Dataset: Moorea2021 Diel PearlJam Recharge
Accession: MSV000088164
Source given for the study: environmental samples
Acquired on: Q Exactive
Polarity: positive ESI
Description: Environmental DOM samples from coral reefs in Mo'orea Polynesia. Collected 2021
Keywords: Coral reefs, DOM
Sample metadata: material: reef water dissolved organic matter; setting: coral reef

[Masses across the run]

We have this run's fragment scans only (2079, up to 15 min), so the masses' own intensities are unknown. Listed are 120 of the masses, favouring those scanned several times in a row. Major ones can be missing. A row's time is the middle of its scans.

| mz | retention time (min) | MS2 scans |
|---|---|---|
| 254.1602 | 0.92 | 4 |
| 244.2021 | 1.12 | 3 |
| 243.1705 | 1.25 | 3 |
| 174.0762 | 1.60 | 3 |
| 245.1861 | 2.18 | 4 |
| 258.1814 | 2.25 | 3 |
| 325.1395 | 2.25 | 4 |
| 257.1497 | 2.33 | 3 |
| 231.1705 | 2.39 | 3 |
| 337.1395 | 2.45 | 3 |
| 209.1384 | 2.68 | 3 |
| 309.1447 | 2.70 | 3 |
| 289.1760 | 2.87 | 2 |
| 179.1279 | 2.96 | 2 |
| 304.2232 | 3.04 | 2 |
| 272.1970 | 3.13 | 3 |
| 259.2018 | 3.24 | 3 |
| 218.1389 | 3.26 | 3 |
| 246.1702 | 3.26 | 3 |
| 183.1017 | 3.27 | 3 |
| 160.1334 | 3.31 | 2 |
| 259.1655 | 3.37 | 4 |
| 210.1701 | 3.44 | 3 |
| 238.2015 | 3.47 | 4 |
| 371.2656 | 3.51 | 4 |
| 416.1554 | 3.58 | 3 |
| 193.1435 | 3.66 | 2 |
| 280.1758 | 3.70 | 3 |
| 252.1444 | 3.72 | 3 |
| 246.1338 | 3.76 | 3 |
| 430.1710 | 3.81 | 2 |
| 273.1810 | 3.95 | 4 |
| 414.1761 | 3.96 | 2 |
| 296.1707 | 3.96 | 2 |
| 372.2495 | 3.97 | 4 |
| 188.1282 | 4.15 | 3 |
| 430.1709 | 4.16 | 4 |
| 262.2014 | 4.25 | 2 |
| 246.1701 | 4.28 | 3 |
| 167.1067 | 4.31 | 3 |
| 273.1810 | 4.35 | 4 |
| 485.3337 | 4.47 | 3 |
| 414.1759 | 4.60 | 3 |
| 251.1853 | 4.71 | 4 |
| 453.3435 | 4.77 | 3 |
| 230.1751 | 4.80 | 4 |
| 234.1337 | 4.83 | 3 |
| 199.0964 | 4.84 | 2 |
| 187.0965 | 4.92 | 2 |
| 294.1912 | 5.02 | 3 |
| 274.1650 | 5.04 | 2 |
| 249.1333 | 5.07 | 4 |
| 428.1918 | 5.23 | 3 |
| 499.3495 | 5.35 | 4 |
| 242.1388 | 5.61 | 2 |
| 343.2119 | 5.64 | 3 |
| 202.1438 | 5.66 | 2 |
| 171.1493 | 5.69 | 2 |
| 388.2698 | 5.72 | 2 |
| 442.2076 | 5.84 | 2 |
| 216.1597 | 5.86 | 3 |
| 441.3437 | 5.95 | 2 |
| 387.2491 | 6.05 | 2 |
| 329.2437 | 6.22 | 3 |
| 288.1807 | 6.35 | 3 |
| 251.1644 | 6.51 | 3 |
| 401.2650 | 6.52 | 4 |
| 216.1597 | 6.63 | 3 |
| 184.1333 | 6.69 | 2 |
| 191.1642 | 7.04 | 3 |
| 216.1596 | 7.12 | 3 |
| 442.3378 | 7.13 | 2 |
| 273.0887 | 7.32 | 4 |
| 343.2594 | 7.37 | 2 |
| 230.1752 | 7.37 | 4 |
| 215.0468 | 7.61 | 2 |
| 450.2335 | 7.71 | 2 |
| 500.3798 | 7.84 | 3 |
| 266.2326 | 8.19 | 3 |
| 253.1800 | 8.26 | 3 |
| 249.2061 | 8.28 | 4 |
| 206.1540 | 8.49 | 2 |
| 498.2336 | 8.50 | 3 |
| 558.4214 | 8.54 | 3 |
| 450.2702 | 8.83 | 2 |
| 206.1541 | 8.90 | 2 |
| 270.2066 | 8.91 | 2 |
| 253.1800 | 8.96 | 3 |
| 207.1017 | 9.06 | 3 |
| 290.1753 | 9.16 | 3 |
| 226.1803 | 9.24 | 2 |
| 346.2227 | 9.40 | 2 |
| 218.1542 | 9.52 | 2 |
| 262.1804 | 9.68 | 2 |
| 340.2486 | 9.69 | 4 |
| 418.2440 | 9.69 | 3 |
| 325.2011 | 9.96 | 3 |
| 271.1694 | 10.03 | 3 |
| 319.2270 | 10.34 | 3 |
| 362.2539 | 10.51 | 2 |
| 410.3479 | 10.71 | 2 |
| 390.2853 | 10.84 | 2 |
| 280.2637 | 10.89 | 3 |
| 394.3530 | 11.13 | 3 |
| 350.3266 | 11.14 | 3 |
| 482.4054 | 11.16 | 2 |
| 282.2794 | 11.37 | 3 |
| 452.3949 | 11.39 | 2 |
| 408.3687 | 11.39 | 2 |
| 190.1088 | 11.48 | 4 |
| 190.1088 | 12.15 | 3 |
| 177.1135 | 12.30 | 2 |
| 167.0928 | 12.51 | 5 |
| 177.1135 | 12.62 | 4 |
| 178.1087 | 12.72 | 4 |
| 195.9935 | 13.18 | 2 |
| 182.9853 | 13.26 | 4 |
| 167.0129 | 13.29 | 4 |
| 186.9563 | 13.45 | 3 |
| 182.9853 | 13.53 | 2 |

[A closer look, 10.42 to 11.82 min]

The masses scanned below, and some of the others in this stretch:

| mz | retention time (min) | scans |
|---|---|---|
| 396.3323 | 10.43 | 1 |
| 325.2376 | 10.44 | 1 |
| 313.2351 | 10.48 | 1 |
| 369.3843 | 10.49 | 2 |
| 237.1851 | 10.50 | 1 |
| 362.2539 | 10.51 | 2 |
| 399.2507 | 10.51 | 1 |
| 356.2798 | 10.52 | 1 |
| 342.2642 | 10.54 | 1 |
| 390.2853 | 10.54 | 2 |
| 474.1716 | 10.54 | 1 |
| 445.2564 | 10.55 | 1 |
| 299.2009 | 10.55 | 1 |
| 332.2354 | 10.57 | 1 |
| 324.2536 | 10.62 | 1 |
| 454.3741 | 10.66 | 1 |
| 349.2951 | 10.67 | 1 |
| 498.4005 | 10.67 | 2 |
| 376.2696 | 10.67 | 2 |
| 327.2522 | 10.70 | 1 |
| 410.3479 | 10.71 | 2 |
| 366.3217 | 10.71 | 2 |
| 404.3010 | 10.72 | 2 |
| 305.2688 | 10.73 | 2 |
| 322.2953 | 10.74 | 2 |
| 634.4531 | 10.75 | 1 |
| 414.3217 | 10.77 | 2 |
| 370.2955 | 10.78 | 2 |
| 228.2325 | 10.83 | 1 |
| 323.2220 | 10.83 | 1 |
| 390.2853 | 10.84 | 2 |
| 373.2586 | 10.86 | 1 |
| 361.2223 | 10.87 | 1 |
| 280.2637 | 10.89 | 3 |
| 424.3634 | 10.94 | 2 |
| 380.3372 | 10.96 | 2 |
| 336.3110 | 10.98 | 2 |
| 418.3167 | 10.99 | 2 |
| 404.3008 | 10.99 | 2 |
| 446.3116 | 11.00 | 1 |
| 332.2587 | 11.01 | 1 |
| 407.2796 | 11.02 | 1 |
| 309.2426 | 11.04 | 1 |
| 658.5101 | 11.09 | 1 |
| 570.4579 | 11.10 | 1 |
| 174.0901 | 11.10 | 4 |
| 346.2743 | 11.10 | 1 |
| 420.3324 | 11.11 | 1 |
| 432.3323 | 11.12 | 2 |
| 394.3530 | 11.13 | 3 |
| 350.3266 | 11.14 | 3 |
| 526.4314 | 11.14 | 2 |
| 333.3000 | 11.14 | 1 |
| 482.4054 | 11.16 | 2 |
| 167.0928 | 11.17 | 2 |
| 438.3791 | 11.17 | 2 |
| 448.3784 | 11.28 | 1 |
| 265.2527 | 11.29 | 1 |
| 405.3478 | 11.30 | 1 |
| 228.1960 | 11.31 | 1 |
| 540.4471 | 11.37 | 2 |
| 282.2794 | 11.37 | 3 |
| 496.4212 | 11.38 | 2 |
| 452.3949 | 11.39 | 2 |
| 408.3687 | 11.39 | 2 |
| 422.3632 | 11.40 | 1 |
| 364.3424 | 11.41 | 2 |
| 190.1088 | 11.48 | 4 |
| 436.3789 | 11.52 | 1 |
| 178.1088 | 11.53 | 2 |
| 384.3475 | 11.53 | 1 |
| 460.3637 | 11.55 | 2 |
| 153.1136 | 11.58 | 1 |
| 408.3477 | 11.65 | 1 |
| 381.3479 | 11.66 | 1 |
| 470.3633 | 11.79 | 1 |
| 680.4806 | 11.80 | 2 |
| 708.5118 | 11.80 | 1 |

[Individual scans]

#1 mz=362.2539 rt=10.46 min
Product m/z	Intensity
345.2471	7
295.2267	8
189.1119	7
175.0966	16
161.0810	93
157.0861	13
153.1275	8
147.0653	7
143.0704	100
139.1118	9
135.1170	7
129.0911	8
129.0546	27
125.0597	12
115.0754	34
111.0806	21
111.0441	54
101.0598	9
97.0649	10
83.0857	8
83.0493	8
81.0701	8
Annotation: Ion C18H36NO6+, likely [M+NH4]+ of C18H32O6; structure open.
Peak formulas, by exact mass:
189.1119: C9H17O4+
175.0966: C8H15O4+
161.0810: C7H13O4+
157.0861: C8H13O3+
153.1275: C10H17O+
147.0653: C6H11O4+
143.0704: C7H11O3+
139.1118: C9H15O+
135.1170: C10H15+
129.0911: C7H13O2+
129.0546: C6H9O3+
125.0597: C7H9O2+
115.0754: C6H11O2+
111.0806: C7H11O+
111.0441: C6H7O2+
101.0598: C5H9O2+
97.0649: C6H9O+
83.0857: C6H11+
83.0493: C5H7O+
81.0701: C6H9+

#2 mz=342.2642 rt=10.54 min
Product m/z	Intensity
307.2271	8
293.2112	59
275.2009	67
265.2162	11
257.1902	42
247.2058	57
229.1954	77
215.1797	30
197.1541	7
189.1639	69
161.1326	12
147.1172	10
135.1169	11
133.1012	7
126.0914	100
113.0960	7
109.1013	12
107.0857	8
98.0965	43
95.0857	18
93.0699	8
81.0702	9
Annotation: Ion formula C19H36NO4+; adduct and structure open.
Peak formulas, by exact mass:
307.2271: C19H31O3+
293.2112: C18H29O3+
275.2009: C18H27O2+
265.2162: C17H29O2+
257.1902: C18H25O+
247.2058: C17H27O+
229.1954: C17H25+
215.1797: C16H23+
197.1541: C12H21O2+
161.1326: C12H17+
147.1172: C11H15+
135.1169: C10H15+
133.1012: C10H13+
113.0960: C7H13O+
109.1013: C8H13+
107.0857: C8H11+
95.0857: C7H11+
93.0699: C7H9+
81.0702: C6H9+

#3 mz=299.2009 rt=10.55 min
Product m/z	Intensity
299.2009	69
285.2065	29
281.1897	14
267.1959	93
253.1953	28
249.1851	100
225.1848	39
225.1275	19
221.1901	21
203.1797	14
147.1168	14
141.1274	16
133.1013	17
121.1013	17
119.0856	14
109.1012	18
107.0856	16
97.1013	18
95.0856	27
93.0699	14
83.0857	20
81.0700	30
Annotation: Ion formula C20H27O2+; adduct and structure open.
Peak formulas, by exact mass:
299.2009: precursor
281.1897: C20H25O+
253.1953: C19H25+
249.1851: C16H25O2+
225.1275: C16H17O+
203.1797: C15H23+
147.1168: C11H15+
141.1274: C9H17O+
133.1013: C10H13+
121.1013: C9H13+
119.0856: C9H11+
109.1012: C8H13+
107.0856: C8H11+
97.1013: C7H13+
95.0856: C7H11+
93.0699: C7H9+
83.0857: C6H11+
81.0700: C6H9+

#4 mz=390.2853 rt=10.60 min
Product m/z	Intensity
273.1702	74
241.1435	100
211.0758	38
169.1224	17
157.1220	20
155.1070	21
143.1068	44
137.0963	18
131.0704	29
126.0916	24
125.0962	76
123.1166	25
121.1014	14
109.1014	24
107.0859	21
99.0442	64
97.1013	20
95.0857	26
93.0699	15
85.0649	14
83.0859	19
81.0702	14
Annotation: Ion formula C20H40NO6+; adduct and structure open. A better scan would help confirm this.
Peak formulas, by exact mass:
273.1702: C14H25O5+
169.1224: C10H17O2+
157.1220: C9H17O2+
155.1070: C9H15O2+
143.1068: C8H15O2+
137.0963: C9H13O+
131.0704: C6H11O3+
125.0962: C8H13O+
123.1166: C9H15+
121.1014: C9H13+
109.1014: C8H13+
107.0859: C8H11+
99.0442: C5H7O2+
97.1013: C7H13+
95.0857: C7H11+
93.0699: C7H9+
85.0649: C5H9O+
83.0859: C6H11+
81.0702: C6H9+

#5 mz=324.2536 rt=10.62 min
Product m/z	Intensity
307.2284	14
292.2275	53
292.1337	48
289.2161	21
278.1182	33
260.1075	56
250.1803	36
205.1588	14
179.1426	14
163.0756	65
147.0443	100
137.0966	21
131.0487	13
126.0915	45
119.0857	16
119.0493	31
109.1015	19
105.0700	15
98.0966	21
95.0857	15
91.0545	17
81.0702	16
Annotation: Ion formula C19H34NO3+; adduct and structure open.
Peak formulas, by exact mass:
292.2275: C18H30NO2+
289.2161: C19H29O2+
250.1803: C15H24NO2+
205.1588: C14H21O+
179.1426: C12H19O+
163.0756: C10H11O2+
147.0443: C9H7O2+
137.0966: C9H13O+
131.0487: C9H7O+
119.0857: C9H11+
119.0493: C8H7O+
109.1015: C8H13+
105.0700: C8H9+
95.0857: C7H11+
91.0545: C7H7+
81.0702: C6H9+

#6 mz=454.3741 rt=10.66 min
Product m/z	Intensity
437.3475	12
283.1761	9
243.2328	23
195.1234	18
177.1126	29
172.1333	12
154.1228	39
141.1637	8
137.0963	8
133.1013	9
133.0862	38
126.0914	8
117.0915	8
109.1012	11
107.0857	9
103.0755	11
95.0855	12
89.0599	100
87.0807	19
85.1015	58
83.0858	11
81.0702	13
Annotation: Ion formula C23H52NO7+; adduct and structure open.
Peak formulas, by exact mass:
437.3475: C23H49O7+
283.1761: C12H27O7+
243.2328: C15H31O2+
195.1234: C8H19O5+
177.1126: C8H17O4+
172.1333: C9H18NO2+
154.1228: C9H16NO+
141.1637: C10H21+
137.0963: C9H13O+
133.1013: C10H13+
133.0862: C6H13O3+
117.0915: C6H13O2+
109.1012: C8H13+
107.0857: C8H11+
103.0755: C5H11O2+
95.0855: C7H11+
89.0599: C4H9O2+
87.0807: C5H11O+
85.1015: C6H13+
83.0858: C6H11+
81.0702: C6H9+

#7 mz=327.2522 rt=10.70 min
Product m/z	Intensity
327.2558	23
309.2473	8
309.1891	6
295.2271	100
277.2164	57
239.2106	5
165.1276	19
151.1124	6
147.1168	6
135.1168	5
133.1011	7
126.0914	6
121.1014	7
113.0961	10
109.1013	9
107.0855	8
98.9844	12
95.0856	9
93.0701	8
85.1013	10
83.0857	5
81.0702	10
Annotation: Ion C19H35O4+, likely [M+H]+ of C19H34O4; structure open.
Peak formulas, by exact mass:
327.2558: precursor
295.2271: C18H31O3+
277.2164: C18H29O2+
165.1276: C11H17O+
151.1124: C10H15O+
147.1168: C11H15+
135.1168: C10H15+
133.1011: C10H13+
121.1014: C9H13+
113.0961: C7H13O+
109.1013: C8H13+
107.0855: C8H11+
95.0856: C7H11+
93.0701: C7H9+
85.1013: C6H13+
83.0857: C6H11+
81.0702: C6H9+
Ranked candidates for C19H34O4 [M+H]+:
methyl 9,12-dioxooctadecanoate, CCCCCCC(=O)CCC(=O)CCCCCCCC(=O)OC: 22%
methyl 8,11-dioxooctadecanoate, CCCCCCCC(=O)CCC(=O)CCCCCCC(=O)OC: 3%
none of these: 75%

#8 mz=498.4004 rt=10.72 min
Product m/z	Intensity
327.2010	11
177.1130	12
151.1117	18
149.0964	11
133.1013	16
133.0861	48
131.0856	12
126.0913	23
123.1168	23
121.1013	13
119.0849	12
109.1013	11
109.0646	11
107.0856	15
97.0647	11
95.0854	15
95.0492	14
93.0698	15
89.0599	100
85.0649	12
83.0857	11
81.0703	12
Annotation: Ion formula C25H56NO8+; adduct and structure open.
Peak formulas, by exact mass:
327.2010: C14H31O8+
177.1130: C8H17O4+
151.1117: C10H15O+
149.0964: C10H13O+
133.1013: C10H13+
133.0861: C6H13O3+
131.0856: C10H11+
123.1168: C9H15+
121.1013: C9H13+
119.0849: C9H11+
109.1013: C8H13+
109.0646: C7H9O+
107.0856: C8H11+
97.0647: C6H9O+
95.0854: C7H11+
95.0492: C6H7O+
93.0698: C7H9+
89.0599: C4H9O2+
85.0649: C5H9O+
83.0857: C6H11+
81.0703: C6H9+

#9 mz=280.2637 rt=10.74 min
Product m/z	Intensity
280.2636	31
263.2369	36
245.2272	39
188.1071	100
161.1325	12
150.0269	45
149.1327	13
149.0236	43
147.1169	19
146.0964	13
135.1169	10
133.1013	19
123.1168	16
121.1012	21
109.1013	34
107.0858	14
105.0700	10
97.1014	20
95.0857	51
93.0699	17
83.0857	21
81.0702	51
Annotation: Ion formula C18H34NO+; adduct and structure open.
Peak formulas, by exact mass:
280.2636: precursor
263.2369: C18H31O+
245.2272: C18H29+
149.1327: C11H17+
147.1169: C11H15+
135.1169: C10H15+
133.1013: C10H13+
123.1168: C9H15+
121.1012: C9H13+
109.1013: C8H13+
107.0858: C8H11+
105.0700: C8H9+
97.1014: C7H13+
95.0857: C7H11+
93.0699: C7H9+
83.0857: C6H11+
81.0702: C6H9+

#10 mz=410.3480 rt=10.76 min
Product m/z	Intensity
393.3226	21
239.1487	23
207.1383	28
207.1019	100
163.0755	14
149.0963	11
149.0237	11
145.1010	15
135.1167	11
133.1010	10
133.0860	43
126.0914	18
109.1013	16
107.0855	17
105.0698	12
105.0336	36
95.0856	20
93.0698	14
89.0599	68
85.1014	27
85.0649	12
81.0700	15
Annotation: Ion formula C21H48NO6+; adduct and structure open.
Peak formulas, by exact mass:
393.3226: C21H45O6+
239.1487: C10H23O6+
207.1383: C13H19O2+
149.0963: C10H13O+
145.1010: C11H13+
135.1167: C10H15+
133.1010: C10H13+
109.1013: C8H13+
107.0855: C8H11+
105.0698: C8H9+
105.0336: C7H5O+
95.0856: C7H11+
93.0698: C7H9+
85.1014: C6H13+
85.0649: C5H9O+
81.0700: C6H9+

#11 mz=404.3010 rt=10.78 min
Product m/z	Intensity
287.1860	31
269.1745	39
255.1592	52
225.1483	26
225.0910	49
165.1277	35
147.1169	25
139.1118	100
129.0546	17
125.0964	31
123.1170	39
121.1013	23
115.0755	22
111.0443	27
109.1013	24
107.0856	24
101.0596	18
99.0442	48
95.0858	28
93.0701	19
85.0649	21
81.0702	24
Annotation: Ion formula probably C21H42NO6+.
Peak formulas, by exact mass:
287.1860: C15H27O5+
165.1277: C11H17O+
147.1169: C11H15+
139.1118: C9H15O+
129.0546: C6H9O3+
125.0964: C8H13O+
123.1170: C9H15+
121.1013: C9H13+
115.0755: C6H11O2+
111.0443: C6H7O2+
109.1013: C8H13+
107.0856: C8H11+
101.0596: C5H9O2+
99.0442: C5H7O2+
95.0858: C7H11+
93.0701: C7H9+
85.0649: C5H9O+
81.0702: C6H9+

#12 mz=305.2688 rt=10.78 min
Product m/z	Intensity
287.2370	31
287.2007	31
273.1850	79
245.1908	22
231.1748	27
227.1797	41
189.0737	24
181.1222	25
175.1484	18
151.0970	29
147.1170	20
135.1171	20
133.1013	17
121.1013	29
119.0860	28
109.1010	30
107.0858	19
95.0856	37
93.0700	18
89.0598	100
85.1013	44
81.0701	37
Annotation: [M+H]+ of C17H36O4; a weak lead is 2-[2-(2-undecoxyethoxy)ethoxy]ethanol, CCCCCCCCCCCOCCOCCOCCO or something close to it. Class: Organooxygen compounds.
Peak formulas, by exact mass:
151.0970: C6H15O4+
147.1170: C11H15+
135.1171: C10H15+
133.1013: C10H13+
121.1013: C9H13+
119.0860: C9H11+
109.1010: C8H13+
107.0858: C8H11+
95.0856: C7H11+
93.0700: C7H9+
85.1013: C6H13+
81.0701: C6H9+
Ranked candidates for C17H36O4 [M+H]+:
2-[2-(2-undecoxyethoxy)ethoxy]ethanol, CCCCCCCCCCCOCCOCCOCCO: 23%
none of these: 77%

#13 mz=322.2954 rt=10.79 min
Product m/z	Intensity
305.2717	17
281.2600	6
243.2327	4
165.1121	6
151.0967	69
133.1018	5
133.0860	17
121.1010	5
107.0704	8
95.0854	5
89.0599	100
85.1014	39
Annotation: Comes out with scan 12, and together they fit one molecule, C17H36O4, as [M+H]+ there and [M+NH4]+ here. [M+NH4]+ of C17H36O4; a weak lead is 2-[2-(2-undecoxyethoxy)ethoxy]ethanol, CCCCCCCCCCCOCCOCCOCCO or something close to it.
Peak formulas, by exact mass:
243.2327: C15H31O2+
165.1121: C7H17O4+
151.0967: C6H15O4+
133.1018: C10H13+
121.1010: C9H13+
107.0704: C4H11O3+
95.0854: C7H11+
85.1014: C6H13+

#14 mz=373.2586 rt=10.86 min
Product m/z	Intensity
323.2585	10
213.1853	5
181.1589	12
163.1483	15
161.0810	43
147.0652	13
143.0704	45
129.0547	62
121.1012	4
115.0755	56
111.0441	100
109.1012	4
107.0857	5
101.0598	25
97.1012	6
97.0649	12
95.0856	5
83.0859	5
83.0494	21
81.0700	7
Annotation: Ion C20H37O6+, likely [M+H]+ of C20H36O6; structure open.
Peak formulas, by exact mass:
213.1853: C13H25O2+
181.1589: C12H21O+
163.1483: C12H19+
161.0810: C7H13O4+
147.0652: C6H11O4+
143.0704: C7H11O3+
129.0547: C6H9O3+
121.1012: C9H13+
115.0755: C6H11O2+
111.0441: C6H7O2+
109.1012: C8H13+
107.0857: C8H11+
101.0598: C5H9O2+
97.1012: C7H13+
97.0649: C6H9O+
95.0856: C7H11+
83.0859: C6H11+
83.0494: C5H7O+
81.0700: C6H9+

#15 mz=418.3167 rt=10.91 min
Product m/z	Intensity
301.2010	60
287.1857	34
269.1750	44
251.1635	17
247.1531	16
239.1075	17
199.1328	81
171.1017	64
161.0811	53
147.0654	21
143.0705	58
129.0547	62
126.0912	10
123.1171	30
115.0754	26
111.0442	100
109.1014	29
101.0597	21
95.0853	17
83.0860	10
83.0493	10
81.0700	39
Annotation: Ion C22H44NO6+, likely [M+NH4]+ of C22H40O6; structure open.
Peak formulas, by exact mass:
301.2010: C16H29O5+
287.1857: C15H27O5+
199.1328: C11H19O3+
171.1017: C9H15O3+
161.0811: C7H13O4+
147.0654: C6H11O4+
143.0705: C7H11O3+
129.0547: C6H9O3+
123.1171: C9H15+
115.0754: C6H11O2+
111.0442: C6H7O2+
109.1014: C8H13+
101.0597: C5H9O2+
95.0853: C7H11+
83.0860: C6H11+
83.0493: C5H7O+
81.0700: C6H9+

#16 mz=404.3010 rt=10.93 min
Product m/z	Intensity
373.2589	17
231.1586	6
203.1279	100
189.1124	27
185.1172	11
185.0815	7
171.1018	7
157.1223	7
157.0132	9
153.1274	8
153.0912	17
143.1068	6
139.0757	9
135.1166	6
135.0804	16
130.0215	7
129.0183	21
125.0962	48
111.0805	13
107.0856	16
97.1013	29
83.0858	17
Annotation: Ion C21H42NO6+, likely [M+NH4]+ of C21H38O6; structure open.
Peak formulas, by exact mass:
373.2589: C20H37O6+
231.1586: C12H23O4+
203.1279: C10H19O4+
189.1124: C9H17O4+
185.1172: C10H17O3+
185.0815: C9H13O4+
171.1018: C9H15O3+
157.1223: C9H17O2+
157.0132: C6H5O5+
153.1274: C10H17O+
153.0912: C9H13O2+
143.1068: C8H15O2+
139.0757: C8H11O2+
135.1166: C10H15+
135.0804: C9H11O+
129.0183: C5H5O4+
125.0962: C8H13O+
111.0805: C7H11O+
107.0856: C8H11+
97.1013: C7H13+
83.0858: C6H11+

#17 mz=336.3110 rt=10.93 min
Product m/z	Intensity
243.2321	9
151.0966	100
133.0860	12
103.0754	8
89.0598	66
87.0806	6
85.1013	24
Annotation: [M+NH4]+ of C18H38O4; probably Triethylene Glycol Monododecyl Ether, CCCCCCCCCCCCOCCOCCOCCO or a near isomer.
Peak formulas, by exact mass:
243.2321: C15H31O2+
151.0966: C6H15O4+
103.0754: C5H11O2+
87.0806: C5H11O+
85.1013: C6H13+

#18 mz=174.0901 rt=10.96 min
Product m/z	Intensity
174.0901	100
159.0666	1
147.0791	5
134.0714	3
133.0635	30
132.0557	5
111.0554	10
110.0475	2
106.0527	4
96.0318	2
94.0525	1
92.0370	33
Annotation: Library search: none. No formula scored well. Losses from the precursor: HCN to 147.0791. Small ions: 134.0714 C7H8N3+, 132.0557 C7H6N3+.

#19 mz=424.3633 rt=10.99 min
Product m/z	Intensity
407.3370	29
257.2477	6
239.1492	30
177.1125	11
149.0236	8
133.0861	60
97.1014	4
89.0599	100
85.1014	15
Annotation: [M+NH4]+ of C22H46O6; probably Laureth-5, CCCCCCCCCCCCOCCOCCOCCOCCOCCO or a near isomer.
Peak formulas, by exact mass:
407.3370: C22H47O6+
239.1492: C10H23O6+
97.1014: C7H13+
85.1014: C6H13+

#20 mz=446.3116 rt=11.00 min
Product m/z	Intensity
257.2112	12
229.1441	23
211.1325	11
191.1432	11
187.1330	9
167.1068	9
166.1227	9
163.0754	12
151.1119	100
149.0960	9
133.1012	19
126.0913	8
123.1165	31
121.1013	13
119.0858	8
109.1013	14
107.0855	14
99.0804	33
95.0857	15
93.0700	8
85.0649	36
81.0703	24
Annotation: Ion C23H44NO7+, likely [M+NH4]+ of C23H40O7; structure open.
Peak formulas, by exact mass:
257.2112: C15H29O3+
229.1441: C12H21O4+
211.1325: C12H19O3+
191.1432: C13H19O+
187.1330: C10H19O3+
167.1068: C10H15O2+
166.1227: C10H16NO+
163.0754: C10H11O2+
151.1119: C10H15O+
149.0960: C10H13O+
133.1012: C10H13+
123.1165: C9H15+
121.1013: C9H13+
119.0858: C9H11+
109.1013: C8H13+
107.0855: C8H11+
99.0804: C6H11O+
95.0857: C7H11+
93.0700: C7H9+
85.0649: C5H9O+
81.0703: C6H9+

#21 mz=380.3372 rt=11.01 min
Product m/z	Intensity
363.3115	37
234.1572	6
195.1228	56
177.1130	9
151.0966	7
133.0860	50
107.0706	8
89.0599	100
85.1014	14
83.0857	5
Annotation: [M+NH4]+ of C20H42O5; probably 3,6,9,12-Tetraoxatetracosan-1-ol, CCCCCCCCCCCCOCCOCCOCCOCCO or a near isomer. Class: Organooxygen compounds.
Peak formulas, by exact mass:
363.3115: C20H43O5+
195.1228: C8H19O5+
151.0966: C6H15O4+
107.0706: C4H11O3+
85.1014: C6H13+
83.0857: C6H11+

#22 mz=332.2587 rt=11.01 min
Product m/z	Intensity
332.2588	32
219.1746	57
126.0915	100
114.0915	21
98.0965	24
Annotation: Ion C21H34NO2+, likely [M+H]+ of C21H33NO2; structure open.
Peak formulas, by exact mass:
332.2588: precursor
219.1746: C15H23O+
126.0915: C7H12NO+
114.0915: C6H12NO+
98.0965: C6H12N+
Ranked candidates for C21H33NO2 [M+H]+:
1-[(3,5-ditert-butyl-4-hydroxyphenyl)methyl]azepan-2-one, CC(C)(C)c1cc(CN2CCCCCC2=O)cc(C(C)(C)C)c1O: 41%
none of these: 59%

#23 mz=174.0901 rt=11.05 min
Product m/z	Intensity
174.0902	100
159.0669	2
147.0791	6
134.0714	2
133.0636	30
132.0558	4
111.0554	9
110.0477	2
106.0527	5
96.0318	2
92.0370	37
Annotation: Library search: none. No formula scored well. Losses from the precursor: HCN to 147.0791. Small ions: 134.0714 C7H8N3+, 132.0558 C7H6N3+.

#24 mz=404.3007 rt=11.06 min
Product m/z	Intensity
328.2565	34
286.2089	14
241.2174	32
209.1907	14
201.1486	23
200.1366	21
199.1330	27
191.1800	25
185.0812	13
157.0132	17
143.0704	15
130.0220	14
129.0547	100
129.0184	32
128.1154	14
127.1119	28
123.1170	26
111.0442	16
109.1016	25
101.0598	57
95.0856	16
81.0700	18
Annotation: Ion C21H42NO6+, likely [M+NH4]+ of C21H38O6; structure open. A better scan would help confirm this.
Peak formulas, by exact mass:
241.2174: C15H29O2+
209.1907: C14H25O+
201.1486: C11H21O3+
199.1330: C11H19O3+
191.1800: C14H23+
185.0812: C9H13O4+
157.0132: C6H5O5+
143.0704: C7H11O3+
129.0547: C6H9O3+
129.0184: C5H5O4+
127.1119: C8H15O+
123.1170: C9H15+
111.0442: C6H7O2+
109.1016: C8H13+
101.0598: C5H9O2+
95.0856: C7H11+
81.0700: C6H9+

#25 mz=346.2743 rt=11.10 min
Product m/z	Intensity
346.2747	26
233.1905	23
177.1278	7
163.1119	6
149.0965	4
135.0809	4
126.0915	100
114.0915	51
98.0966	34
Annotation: Ion C22H36NO2+, likely [M+H]+ of C22H35NO2; structure open.
Peak formulas, by exact mass:
346.2747: precursor
233.1905: C16H25O+
177.1278: C12H17O+
163.1119: C11H15O+
149.0965: C10H13O+
135.0809: C9H11O+
126.0915: C7H12NO+
114.0915: C6H12NO+
98.0966: C6H12N+

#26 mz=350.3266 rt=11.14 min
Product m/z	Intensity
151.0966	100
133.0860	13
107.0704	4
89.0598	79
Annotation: [M+NH4]+ of C19H40O4; a weak lead is 2-[2-(2-tridecoxyethoxy)ethoxy]ethanol, CCCCCCCCCCCCCOCCOCCOCCO or something close to it. Class: Organooxygen compounds.
Peak formulas, by exact mass:
151.0966: C6H15O4+
107.0704: C4H11O3+

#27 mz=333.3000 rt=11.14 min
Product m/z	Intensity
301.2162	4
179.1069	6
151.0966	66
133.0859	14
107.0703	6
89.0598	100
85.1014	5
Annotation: Comes out with scan 26, and together they fit one molecule, C19H40O4, as [M+NH4]+ there and [M+H]+ here. [M+H]+ of C19H40O4; a weak lead is 2-[2-(2-tridecoxyethoxy)ethoxy]ethanol, CCCCCCCCCCCCCOCCOCCOCCO or something close to it.
Peak formulas, by exact mass:
151.0966: C6H15O4+
107.0703: C4H11O3+
85.1014: C6H13+

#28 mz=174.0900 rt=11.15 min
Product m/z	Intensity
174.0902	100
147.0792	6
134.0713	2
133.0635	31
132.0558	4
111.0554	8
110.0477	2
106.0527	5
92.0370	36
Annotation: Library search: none. No formula scored well. Losses from the precursor: HCN to 147.0792. Small ions: 134.0713 C7H8N3+, 132.0558 C7H6N3+.

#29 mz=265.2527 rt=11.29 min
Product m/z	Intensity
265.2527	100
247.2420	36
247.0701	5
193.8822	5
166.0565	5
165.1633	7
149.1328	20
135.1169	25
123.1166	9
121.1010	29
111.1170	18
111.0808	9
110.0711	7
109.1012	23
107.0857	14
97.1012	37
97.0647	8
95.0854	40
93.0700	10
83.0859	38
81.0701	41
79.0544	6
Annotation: Ion formula C18H33O+; adduct and structure open.
Peak formulas, by exact mass:
265.2527: precursor
247.2420: C18H31+
165.1633: C12H21+
149.1328: C11H17+
135.1169: C10H15+
123.1166: C9H15+
121.1010: C9H13+
111.1170: C8H15+
111.0808: C7H11O+
109.1012: C8H13+
107.0857: C8H11+
97.1012: C7H13+
97.0647: C6H9O+
95.0854: C7H11+
93.0700: C7H9+
83.0859: C6H11+
81.0701: C6H9+
79.0544: C6H7+

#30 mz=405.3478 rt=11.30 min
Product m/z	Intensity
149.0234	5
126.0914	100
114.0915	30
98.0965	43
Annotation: Ion formula probably C25H45N2O2+. Another ion of the same compound would help confirm this.
Peak formulas, by exact mass:
126.0914: C7H12NO+
114.0915: C6H12NO+
98.0965: C6H12N+

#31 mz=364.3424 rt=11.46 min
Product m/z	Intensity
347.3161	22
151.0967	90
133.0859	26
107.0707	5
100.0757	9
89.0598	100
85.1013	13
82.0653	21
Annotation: Ion formula C20H46NO4+; adduct and structure open.
Peak formulas, by exact mass:
347.3161: C20H43O4+
151.0967: C6H15O4+
107.0707: C4H11O3+
85.1013: C6H13+

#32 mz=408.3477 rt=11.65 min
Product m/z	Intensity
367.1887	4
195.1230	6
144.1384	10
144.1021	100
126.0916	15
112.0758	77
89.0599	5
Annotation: Ion formula C25H46NO3+; adduct and structure open.
Peak formulas, by exact mass:
144.1384: C8H18NO+
144.1021: C7H14NO2+
126.0916: C7H12NO+
112.0758: C6H10NO+

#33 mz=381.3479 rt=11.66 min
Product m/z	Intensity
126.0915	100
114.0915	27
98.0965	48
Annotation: Ion formula probably C23H45N2O2+.
Peak formulas, by exact mass:
126.0915: C7H12NO+
114.0915: C6H12NO+
98.0965: C6H12N+

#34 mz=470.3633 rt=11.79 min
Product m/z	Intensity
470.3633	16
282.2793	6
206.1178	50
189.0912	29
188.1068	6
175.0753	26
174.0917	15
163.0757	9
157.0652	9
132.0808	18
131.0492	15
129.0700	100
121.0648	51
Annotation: Ion formula probably C30H48NO3+.
Peak formulas, by exact mass:
470.3633: precursor
282.2793: C18H36NO+
206.1178: C12H16NO2+
189.0912: C12H13O2+
188.1068: C12H14NO+
175.0753: C11H11O2+
174.0917: C11H12NO+
163.0757: C10H11O2+
157.0652: C11H9O+
132.0808: C9H10N+
131.0492: C9H7O+
129.0700: C10H9+
121.0648: C8H9O+

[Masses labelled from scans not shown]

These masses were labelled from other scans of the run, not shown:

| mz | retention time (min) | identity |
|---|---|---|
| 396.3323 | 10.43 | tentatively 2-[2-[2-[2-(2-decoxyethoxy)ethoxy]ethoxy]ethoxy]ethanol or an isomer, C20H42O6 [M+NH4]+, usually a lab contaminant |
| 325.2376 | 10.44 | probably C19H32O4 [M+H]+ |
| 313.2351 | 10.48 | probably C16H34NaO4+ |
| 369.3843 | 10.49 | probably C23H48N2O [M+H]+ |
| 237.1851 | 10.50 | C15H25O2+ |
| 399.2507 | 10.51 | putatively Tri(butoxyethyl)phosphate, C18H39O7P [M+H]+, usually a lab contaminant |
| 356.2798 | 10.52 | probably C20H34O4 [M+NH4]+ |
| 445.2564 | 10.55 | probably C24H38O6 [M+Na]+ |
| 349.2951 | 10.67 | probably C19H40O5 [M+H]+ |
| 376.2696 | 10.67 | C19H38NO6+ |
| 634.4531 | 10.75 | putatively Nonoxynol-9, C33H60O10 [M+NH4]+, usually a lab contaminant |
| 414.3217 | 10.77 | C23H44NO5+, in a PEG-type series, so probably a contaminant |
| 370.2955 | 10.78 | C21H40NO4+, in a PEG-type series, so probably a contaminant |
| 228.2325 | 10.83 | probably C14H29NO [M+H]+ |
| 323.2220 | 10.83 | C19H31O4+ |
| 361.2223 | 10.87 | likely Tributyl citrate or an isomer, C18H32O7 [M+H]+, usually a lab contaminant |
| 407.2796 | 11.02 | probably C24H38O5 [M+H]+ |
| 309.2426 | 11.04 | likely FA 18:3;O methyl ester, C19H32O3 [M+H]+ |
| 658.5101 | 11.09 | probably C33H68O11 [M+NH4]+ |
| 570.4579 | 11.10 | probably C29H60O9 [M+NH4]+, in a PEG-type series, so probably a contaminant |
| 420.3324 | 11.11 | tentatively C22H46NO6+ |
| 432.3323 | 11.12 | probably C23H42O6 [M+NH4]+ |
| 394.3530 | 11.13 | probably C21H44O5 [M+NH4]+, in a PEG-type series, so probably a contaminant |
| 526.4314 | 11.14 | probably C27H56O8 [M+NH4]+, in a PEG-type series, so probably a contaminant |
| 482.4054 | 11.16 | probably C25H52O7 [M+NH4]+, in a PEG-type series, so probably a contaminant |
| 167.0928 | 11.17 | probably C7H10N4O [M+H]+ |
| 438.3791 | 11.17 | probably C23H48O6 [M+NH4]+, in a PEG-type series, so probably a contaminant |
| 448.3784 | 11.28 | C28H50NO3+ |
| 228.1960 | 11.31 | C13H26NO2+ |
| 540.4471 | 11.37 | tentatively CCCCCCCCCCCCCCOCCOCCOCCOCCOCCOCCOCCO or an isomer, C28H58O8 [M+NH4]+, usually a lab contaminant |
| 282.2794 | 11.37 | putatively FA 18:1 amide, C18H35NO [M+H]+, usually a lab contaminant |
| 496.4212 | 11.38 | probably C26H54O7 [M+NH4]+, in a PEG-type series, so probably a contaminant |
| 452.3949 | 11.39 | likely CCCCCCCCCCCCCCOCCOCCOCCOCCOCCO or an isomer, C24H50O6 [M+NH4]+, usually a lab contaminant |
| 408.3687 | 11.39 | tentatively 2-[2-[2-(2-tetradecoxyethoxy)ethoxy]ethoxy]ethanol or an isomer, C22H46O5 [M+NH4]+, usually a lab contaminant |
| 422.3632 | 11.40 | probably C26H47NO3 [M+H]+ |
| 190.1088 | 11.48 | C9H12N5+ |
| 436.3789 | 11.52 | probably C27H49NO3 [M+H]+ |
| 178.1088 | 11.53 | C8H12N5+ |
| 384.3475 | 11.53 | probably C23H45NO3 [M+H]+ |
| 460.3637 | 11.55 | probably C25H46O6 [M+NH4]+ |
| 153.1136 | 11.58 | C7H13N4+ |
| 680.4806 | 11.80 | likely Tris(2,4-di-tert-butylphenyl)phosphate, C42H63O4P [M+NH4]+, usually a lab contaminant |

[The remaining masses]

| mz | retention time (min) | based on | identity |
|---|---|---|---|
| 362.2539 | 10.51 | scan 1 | probably C18H32O6 [M+NH4]+ |
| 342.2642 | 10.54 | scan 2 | C19H36NO4+ |
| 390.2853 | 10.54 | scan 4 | probably C20H40NO6+ |
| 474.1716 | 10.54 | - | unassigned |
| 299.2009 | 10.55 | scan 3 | C20H27O2+ |
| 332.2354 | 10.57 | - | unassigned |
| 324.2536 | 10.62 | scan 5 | C19H34NO3+ |
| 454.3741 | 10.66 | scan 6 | C23H52NO7+, in a PEG-type series, so probably a contaminant |
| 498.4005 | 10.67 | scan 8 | C25H56NO8+, in a PEG-type series, so probably a contaminant |
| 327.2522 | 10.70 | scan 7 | probably C19H34O4 [M+H]+ |
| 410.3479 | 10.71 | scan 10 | C21H48NO6+, in a PEG-type series, so probably a contaminant |
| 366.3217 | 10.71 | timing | probably [M+NH4]+ of the molecule that gives 349.2951 (C19H40O5) |
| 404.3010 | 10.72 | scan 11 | tentatively C21H42NO6+ |
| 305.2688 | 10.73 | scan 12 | tentatively 2-[2-(2-undecoxyethoxy)ethoxy]ethanol or an isomer, C17H36O4 [M+H]+, usually a lab contaminant |
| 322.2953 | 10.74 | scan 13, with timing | probably [M+NH4]+ of the molecule that gives 305.2688 (tentatively 2-[2-(2-undecoxyethoxy)ethoxy]ethanol or an isomer), usually a lab contaminant |
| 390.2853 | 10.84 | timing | probably [M+NH4]+ of the molecule that gives 373.2586 (C20H36O6) |
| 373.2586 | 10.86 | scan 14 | probably C20H36O6 [M+H]+ |
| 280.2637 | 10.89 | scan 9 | C18H34NO+ |
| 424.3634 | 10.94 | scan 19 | likely Laureth-5 or an isomer, C22H46O6 [M+NH4]+, usually a lab contaminant |
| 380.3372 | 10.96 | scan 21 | likely 3,6,9,12-Tetraoxatetracosan-1-ol or an isomer, C20H42O5 [M+NH4]+, usually a lab contaminant |
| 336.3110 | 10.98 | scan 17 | likely Triethylene Glycol Monododecyl Ether or an isomer, C18H38O4 [M+NH4]+, usually a lab contaminant |
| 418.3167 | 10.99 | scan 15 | probably C22H40O6 [M+NH4]+ |
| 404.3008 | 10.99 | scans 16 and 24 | probably C21H38O6 [M+NH4]+ |
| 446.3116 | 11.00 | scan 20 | probably C23H40O7 [M+NH4]+ |
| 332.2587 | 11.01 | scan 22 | probably C21H33NO2 [M+H]+ |
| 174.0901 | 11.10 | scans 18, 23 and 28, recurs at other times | unassigned (perhaps background, or a peak's tail) |
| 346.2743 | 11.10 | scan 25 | probably C22H35NO2 [M+H]+ |
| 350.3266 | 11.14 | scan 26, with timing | probably [M+NH4]+ of the molecule that gives 333.3000 (tentatively 2-[2-(2-tridecoxyethoxy)ethoxy]ethanol or an isomer), usually a lab contaminant |
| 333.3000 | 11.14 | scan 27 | tentatively 2-[2-(2-tridecoxyethoxy)ethoxy]ethanol or an isomer, C19H40O4 [M+H]+, usually a lab contaminant |
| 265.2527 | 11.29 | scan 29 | C18H33O+ |
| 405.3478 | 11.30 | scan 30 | tentatively C25H45N2O2+ |
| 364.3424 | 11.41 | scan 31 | C20H46NO4+, in a PEG-type series, so probably a contaminant |
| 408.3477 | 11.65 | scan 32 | C25H46NO3+ |
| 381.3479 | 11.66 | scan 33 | tentatively C23H45N2O2+ |
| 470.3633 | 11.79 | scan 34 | tentatively C30H48NO3+ |
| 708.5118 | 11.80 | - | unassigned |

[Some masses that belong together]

- At 10.67 min, 2 masses probably come from one molecule, C19H40O5: 349.2951 [M+H]+ and 366.3217 [M+NH4]+.
- At 10.73 min, 2 masses probably come from one molecule, tentatively 2-[2-(2-undecoxyethoxy)ethoxy]ethanol or an isomer (C17H36O4), usually a lab contaminant: 305.2688 [M+H]+ and 322.2953 [M+NH4]+.
- At 10.86 min, 2 masses probably come from one molecule, C20H36O6: 373.2586 [M+H]+ and 390.2853 [M+NH4]+.
- At 11.14 min, 2 masses probably come from one molecule, tentatively 2-[2-(2-tridecoxyethoxy)ethoxy]ethanol or an isomer (C19H40O4), usually a lab contaminant: 333.3000 [M+H]+ and 350.3266 [M+NH4]+.